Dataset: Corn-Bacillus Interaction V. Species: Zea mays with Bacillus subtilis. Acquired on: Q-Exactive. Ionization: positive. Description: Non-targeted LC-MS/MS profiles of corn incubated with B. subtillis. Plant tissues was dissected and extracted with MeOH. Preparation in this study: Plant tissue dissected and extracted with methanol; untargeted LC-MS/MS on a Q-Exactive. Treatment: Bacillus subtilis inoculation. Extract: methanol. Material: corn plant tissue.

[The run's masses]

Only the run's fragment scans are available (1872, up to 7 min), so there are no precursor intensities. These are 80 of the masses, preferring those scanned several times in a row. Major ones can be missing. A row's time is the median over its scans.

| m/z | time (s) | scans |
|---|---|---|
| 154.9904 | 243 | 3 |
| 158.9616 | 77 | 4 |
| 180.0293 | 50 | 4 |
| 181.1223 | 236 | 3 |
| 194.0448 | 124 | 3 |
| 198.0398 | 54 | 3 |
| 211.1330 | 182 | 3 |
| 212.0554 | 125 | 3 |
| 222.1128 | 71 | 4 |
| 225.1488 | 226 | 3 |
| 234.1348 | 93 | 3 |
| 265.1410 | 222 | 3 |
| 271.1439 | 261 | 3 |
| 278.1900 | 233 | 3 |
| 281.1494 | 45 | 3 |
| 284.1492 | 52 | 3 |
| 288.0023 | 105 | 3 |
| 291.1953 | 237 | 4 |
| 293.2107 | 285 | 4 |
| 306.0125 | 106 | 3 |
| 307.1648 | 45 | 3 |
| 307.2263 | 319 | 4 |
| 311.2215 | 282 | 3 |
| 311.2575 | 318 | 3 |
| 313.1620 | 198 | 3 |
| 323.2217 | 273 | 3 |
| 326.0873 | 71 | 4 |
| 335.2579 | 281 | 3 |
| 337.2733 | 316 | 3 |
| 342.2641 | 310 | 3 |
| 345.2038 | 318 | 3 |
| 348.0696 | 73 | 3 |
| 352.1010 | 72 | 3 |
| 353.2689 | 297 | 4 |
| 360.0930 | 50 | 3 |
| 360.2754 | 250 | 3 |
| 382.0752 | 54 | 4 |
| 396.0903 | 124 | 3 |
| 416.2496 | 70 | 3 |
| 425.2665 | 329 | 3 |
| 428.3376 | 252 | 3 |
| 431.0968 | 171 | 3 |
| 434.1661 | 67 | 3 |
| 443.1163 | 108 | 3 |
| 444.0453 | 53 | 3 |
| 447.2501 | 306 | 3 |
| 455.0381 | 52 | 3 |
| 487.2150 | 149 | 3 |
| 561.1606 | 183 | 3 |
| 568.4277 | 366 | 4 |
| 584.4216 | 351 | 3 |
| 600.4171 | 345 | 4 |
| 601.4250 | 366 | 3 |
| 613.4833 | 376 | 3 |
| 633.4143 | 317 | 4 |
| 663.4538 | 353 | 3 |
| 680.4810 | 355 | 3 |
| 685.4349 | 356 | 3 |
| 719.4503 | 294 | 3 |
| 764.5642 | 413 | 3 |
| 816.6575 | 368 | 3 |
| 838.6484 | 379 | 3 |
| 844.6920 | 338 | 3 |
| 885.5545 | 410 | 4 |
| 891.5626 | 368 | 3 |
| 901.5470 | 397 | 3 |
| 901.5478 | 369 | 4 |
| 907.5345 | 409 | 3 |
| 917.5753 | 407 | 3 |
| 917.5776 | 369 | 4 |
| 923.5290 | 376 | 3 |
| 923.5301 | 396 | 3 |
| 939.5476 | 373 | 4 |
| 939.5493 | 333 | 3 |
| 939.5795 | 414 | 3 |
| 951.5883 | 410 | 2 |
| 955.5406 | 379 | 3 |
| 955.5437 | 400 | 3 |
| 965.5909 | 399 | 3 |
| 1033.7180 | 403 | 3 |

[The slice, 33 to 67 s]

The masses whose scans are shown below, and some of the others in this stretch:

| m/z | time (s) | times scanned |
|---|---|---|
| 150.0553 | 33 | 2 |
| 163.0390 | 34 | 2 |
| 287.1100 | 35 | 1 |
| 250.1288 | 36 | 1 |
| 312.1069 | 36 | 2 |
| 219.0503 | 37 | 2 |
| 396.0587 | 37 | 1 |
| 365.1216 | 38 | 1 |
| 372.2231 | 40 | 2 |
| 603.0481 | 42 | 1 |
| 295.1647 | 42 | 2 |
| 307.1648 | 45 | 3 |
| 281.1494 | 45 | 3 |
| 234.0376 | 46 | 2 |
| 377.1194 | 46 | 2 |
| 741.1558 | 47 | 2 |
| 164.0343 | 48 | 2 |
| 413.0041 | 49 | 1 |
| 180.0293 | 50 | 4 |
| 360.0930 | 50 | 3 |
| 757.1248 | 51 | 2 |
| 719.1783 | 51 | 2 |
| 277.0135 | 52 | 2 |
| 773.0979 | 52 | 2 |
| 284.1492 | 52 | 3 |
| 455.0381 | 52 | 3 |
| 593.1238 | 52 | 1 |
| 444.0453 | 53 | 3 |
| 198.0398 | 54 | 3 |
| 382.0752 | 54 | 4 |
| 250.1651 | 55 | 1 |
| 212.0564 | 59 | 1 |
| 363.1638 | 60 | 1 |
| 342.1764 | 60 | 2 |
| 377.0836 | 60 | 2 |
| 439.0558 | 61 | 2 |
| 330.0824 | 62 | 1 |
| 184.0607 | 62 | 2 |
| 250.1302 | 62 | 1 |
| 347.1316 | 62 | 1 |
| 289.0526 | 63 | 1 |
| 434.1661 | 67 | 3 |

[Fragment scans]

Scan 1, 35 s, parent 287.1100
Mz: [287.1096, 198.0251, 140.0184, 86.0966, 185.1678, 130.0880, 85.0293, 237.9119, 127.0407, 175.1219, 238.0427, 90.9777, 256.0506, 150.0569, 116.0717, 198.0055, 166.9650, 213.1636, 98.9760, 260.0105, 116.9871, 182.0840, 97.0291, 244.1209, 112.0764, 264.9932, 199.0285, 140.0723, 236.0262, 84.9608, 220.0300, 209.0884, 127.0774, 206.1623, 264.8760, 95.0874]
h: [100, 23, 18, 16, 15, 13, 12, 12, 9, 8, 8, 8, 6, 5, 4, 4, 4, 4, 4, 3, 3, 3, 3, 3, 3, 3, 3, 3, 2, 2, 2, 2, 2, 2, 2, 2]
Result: Small ions: 97.0291 C5H5O2+, 86.0966 C5H12N+, 85.0293 C4H5O2+. Often a marker: 86.0966 (leucine or isoleucine immonium); isomers are possible.

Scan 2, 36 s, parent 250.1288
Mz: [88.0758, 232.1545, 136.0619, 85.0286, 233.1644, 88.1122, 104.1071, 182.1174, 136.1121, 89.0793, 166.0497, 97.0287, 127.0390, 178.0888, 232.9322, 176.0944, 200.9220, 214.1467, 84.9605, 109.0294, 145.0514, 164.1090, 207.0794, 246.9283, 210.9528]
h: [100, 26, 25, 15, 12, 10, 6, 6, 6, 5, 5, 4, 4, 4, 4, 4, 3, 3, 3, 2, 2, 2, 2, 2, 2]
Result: Neutral losses: C6H10O5 to 88.0758. Small ions: 104.1071 C5H14NO+, 88.1122 C5H14N+, 88.0758 C4H10NO+, 85.0286 C4H5O2+. Tentative formulas, best first: C10H20NO6+, score 0.32.

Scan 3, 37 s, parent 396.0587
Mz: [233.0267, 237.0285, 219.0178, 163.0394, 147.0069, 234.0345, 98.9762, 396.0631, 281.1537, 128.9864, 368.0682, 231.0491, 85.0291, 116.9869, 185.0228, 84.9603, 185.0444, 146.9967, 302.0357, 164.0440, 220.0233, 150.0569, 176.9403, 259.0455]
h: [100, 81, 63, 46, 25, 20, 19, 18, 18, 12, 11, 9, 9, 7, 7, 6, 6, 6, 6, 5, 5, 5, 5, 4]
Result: Small ions: 85.0291 C4H5O2+. Tentative formulas, best first: C11H21NNaO9P2+, score 0.27.

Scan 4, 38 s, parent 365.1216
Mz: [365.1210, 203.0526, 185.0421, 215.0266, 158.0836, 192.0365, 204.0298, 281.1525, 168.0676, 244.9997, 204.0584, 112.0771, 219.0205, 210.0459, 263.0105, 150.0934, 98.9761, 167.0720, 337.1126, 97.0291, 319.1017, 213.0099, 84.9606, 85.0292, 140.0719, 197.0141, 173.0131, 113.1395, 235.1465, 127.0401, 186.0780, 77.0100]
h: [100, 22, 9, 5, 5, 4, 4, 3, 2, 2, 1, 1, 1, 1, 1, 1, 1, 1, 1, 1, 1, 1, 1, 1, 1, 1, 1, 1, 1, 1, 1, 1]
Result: Best ion formula, uncertain: C16H22NaO8+. A better scan would help confirm this. Confidence 0.80.
Peaks: 85.0292 C4H5O2+; 97.0291 C5H5O2+; 185.0421 C6H10NaO5+; 203.0526 C6H12NaO6+; 365.1210 C16H22NaO8+ precursor

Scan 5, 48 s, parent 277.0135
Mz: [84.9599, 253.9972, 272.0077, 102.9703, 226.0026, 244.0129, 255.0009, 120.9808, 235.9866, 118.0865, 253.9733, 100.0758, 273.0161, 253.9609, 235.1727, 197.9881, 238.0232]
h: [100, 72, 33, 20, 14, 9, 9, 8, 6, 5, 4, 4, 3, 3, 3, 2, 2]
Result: Probably not a sample metabolite as such: calcium adduct ion, CaC10H9N2O5+. Confidence 0.55.

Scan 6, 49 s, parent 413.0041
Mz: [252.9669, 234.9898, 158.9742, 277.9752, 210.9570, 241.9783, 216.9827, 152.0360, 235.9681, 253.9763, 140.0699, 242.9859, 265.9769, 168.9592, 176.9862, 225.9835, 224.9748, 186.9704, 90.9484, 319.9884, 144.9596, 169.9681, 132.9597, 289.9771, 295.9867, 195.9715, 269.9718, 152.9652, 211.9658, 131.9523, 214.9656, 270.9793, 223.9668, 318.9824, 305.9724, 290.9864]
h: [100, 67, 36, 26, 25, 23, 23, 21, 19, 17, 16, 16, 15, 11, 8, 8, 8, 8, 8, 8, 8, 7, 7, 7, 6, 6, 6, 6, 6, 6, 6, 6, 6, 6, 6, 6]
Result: Reads as inorganic or metal-containing ion. Confidence 0.80.

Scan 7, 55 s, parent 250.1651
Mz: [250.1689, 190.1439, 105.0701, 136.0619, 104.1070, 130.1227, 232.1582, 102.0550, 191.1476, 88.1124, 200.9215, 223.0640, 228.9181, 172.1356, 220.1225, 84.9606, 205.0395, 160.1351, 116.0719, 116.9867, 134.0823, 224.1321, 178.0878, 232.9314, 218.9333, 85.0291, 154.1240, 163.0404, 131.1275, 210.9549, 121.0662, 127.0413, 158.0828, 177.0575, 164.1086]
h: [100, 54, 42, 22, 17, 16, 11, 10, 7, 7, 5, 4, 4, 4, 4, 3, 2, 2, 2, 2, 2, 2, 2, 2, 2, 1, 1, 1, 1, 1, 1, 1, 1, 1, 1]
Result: Neutral losses: C2H4O2 to 190.1439, C6H10O4 to 104.1070, C6H10O5 to 88.1124. Small ions: 130.1227 C7H16NO+, 104.1070 C5H14NO+, 102.0550 C4H8NO2+, 88.1124 C5H14N+. Often a marker: 104.1070 (choline); isomers are possible.

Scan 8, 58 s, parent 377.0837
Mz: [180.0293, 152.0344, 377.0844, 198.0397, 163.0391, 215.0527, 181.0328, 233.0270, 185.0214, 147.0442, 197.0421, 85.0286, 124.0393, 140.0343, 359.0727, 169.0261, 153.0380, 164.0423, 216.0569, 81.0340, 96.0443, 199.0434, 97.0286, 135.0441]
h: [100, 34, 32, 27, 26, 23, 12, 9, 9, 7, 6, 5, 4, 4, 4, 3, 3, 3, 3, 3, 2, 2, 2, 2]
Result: Best ion formula, uncertain: C16H18NaO9+. Some main peaks are unassigned, so the spectrum may be mixed.

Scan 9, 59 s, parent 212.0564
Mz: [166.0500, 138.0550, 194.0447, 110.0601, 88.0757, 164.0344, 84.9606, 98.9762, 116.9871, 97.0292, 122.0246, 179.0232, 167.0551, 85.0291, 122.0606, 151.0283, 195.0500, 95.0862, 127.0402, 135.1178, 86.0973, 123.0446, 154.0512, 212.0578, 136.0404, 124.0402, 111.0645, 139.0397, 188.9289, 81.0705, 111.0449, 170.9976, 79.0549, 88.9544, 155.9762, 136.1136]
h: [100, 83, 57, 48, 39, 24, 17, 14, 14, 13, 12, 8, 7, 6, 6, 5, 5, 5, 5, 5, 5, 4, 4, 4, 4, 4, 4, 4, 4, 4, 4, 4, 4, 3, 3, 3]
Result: [M+H]+ of C9H9NO5, probably DIMBOA, COc1ccc2c(c1)OC(O)C(=O)N2O. Confidence 0.75.
Peaks: 85.0291 C4H5O2+; 97.0292 C5H5O2+; 110.0601 C6H8NO+; 122.0246 C6H4NO2+; 122.0606 C7H8NO+; 123.0446 C7H7O2+; 124.0402 C6H6NO2+; 138.0550 C7H8NO2+; 164.0344 C8H6NO3+; 166.0500 C8H8NO3+; 194.0447 C9H8NO4+; 212.0578 C9H10NO5+ precursor
Possible structures for C9H9NO5 [M+H]+ (probability): DIMBOA, COc1ccc2c(c1)OC(O)C(=O)N2O 75%; other 25%

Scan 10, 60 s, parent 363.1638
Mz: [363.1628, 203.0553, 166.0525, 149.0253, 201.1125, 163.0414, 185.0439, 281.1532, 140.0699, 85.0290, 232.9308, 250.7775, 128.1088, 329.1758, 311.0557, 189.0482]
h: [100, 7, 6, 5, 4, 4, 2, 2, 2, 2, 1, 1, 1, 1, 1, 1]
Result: Neutral losses: H2S to 329.1758, C6H10O5 to 201.1125. Small ions: 85.0290 C4H5O2+.

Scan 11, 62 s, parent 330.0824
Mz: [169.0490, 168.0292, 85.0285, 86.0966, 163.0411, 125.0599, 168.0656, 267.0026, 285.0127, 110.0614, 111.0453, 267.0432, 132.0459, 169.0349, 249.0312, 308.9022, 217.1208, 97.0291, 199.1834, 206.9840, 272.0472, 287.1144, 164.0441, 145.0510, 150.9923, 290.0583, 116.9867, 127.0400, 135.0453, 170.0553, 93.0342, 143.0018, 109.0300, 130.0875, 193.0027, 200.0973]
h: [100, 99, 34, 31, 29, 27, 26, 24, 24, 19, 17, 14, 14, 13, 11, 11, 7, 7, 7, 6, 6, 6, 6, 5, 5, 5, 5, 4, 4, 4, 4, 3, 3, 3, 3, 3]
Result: Best ion formula, uncertain: C13H16NO9+. Confidence 0.65.
Peaks: 85.0285 C4H5O2+; 86.0966 C5H12N+; 97.0291 C5H5O2+; 125.0599 C7H9O2+; 127.0400 C6H7O3+; 168.0292 C7H6NO4+; 168.0656 C8H10NO3+; 169.0490 C8H9O4+

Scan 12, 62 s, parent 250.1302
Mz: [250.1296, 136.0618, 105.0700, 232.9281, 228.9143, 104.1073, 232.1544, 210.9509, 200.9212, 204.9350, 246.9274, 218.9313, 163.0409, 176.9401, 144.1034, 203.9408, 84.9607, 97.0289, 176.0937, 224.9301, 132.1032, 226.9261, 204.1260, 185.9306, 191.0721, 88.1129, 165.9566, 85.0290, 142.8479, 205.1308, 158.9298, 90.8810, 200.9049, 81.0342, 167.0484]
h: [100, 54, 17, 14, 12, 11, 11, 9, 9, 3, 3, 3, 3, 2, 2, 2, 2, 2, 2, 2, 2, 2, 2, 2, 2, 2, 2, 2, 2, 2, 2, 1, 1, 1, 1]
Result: Small ions: 105.0700 C8H9+, 104.1073 C5H14NO+. Often a marker: 104.1073 (choline); isomers are possible.

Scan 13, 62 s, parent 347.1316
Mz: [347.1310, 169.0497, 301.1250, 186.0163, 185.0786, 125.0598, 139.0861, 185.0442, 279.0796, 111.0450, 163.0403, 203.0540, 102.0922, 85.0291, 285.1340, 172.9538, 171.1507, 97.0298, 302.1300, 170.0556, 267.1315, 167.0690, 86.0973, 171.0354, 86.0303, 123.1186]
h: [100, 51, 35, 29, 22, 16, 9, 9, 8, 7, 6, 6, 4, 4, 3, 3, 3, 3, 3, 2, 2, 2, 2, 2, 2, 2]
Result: Ion C13H24NaO9+, likely [M+Na]+ of C13H24O9; structure open. A better scan would help confirm this. Confidence 0.90.
Peaks: 85.0291 C4H5O2+; 111.0450 C6H7O2+; 125.0598 C7H9O2+; 169.0497 C8H9O4+; 185.0442 C8H9O5+; 185.0786 C7H14NaO4+; 186.0163 C7H6O6+•; 203.0540 C8H11O6+; 301.1250 C12H22NaO7+; 347.1310 C13H24NaO9+ precursor

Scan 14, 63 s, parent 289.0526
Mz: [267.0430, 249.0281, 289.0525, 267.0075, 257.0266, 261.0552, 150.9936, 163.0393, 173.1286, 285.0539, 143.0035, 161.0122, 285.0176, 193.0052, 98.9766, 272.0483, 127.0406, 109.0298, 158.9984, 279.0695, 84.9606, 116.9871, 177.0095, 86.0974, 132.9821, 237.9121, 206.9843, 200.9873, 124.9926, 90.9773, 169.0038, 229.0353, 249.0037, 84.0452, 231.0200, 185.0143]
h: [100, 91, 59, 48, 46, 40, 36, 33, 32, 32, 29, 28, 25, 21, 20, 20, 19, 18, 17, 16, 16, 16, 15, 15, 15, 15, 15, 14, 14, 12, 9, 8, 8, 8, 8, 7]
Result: Probably not a sample metabolite as such: iron adduct ion, FeC11H20NO2Cl+. Confidence 0.84.

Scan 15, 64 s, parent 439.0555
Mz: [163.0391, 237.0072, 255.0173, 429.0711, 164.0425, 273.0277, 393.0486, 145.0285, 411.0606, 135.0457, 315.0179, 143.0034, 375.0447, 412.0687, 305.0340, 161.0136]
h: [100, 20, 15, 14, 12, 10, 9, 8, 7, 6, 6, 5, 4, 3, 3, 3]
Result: Probably not a sample metabolite as such: calcium adduct ion, CaC17H19O11+. Confidence 0.75.

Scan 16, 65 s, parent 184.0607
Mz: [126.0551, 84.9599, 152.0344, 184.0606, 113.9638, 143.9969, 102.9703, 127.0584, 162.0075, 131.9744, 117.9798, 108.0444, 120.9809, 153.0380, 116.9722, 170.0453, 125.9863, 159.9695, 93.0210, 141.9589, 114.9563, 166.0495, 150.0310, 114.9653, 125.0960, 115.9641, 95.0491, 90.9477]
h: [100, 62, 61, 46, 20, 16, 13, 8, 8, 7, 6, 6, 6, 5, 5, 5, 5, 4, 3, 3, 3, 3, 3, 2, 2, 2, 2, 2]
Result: Ion C8H10NO4+, likely [M+H]+ of C8H9NO4; structure open. Confidence 0.87.
Peaks: 108.0444 C6H6NO+; 126.0551 C6H8NO2+; 152.0344 C7H6NO3+; 170.0453 C7H8NO4+; 184.0606 C8H10NO4+ precursor

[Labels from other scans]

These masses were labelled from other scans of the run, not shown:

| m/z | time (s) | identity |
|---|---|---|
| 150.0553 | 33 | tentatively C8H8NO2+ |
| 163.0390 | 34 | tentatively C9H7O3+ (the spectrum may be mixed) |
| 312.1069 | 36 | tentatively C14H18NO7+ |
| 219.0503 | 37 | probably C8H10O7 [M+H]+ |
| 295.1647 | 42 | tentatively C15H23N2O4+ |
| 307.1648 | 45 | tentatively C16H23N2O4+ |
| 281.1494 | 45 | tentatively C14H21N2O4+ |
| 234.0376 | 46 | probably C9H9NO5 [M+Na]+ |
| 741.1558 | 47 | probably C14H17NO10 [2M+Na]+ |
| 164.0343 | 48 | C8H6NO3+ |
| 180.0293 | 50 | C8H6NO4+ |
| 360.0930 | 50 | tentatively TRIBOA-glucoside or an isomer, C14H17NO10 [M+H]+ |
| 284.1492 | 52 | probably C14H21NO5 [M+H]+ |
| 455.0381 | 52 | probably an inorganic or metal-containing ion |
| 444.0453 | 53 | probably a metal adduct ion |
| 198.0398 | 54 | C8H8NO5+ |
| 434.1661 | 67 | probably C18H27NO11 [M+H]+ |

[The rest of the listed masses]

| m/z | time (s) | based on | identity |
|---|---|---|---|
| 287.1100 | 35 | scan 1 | not assigned |
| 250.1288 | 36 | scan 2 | not assigned |
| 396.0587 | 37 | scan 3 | not assigned |
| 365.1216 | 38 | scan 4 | tentatively C16H22NaO8+ |
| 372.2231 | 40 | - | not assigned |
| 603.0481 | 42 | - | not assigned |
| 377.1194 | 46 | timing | probably [M+NH4]+ of the molecule that gives 360.0930 (tentatively TRIBOA-glucoside or an isomer) |
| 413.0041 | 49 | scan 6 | probably an inorganic or metal-containing ion |
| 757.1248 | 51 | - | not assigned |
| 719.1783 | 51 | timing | probably [2M+H]+ of the molecule that gives 360.0930 (tentatively TRIBOA-glucoside or an isomer) |
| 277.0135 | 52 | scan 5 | probably a calcium adduct ion |
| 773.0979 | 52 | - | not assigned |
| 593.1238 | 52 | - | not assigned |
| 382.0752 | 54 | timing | probably [M+Na]+ of the molecule that gives 360.0930 (tentatively TRIBOA-glucoside or an isomer) |
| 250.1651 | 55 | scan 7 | not assigned |
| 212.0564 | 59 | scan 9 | likely DIMBOA, C9H9NO5 [M+H]+ |
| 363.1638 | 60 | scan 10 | not assigned |
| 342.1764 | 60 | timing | probably [M+NH4]+ of the molecule that gives 347.1316 (C13H24O9) |
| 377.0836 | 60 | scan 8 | tentatively C16H18NaO9+ (the spectrum may be mixed) |
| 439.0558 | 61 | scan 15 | probably a calcium adduct ion |
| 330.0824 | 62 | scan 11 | tentatively C13H16NO9+ |
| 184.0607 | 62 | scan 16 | probably C8H9NO4 [M+H]+ |
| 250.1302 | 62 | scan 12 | not assigned |
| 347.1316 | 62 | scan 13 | probably C13H24O9 [M+Na]+ |
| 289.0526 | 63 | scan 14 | probably an iron adduct ion |

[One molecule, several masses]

- At 50 s, 4 masses probably come from one molecule, tentatively TRIBOA-glucoside or an isomer (C14H17NO10): 360.0930 [M+H]+, 382.0752 [M+Na]+, 377.1194 [M+NH4]+ and 719.1783 [2M+H]+.
- At 62 s, 2 masses probably come from one molecule, C13H24O9: 347.1316 [M+Na]+ and 342.1764 [M+NH4]+.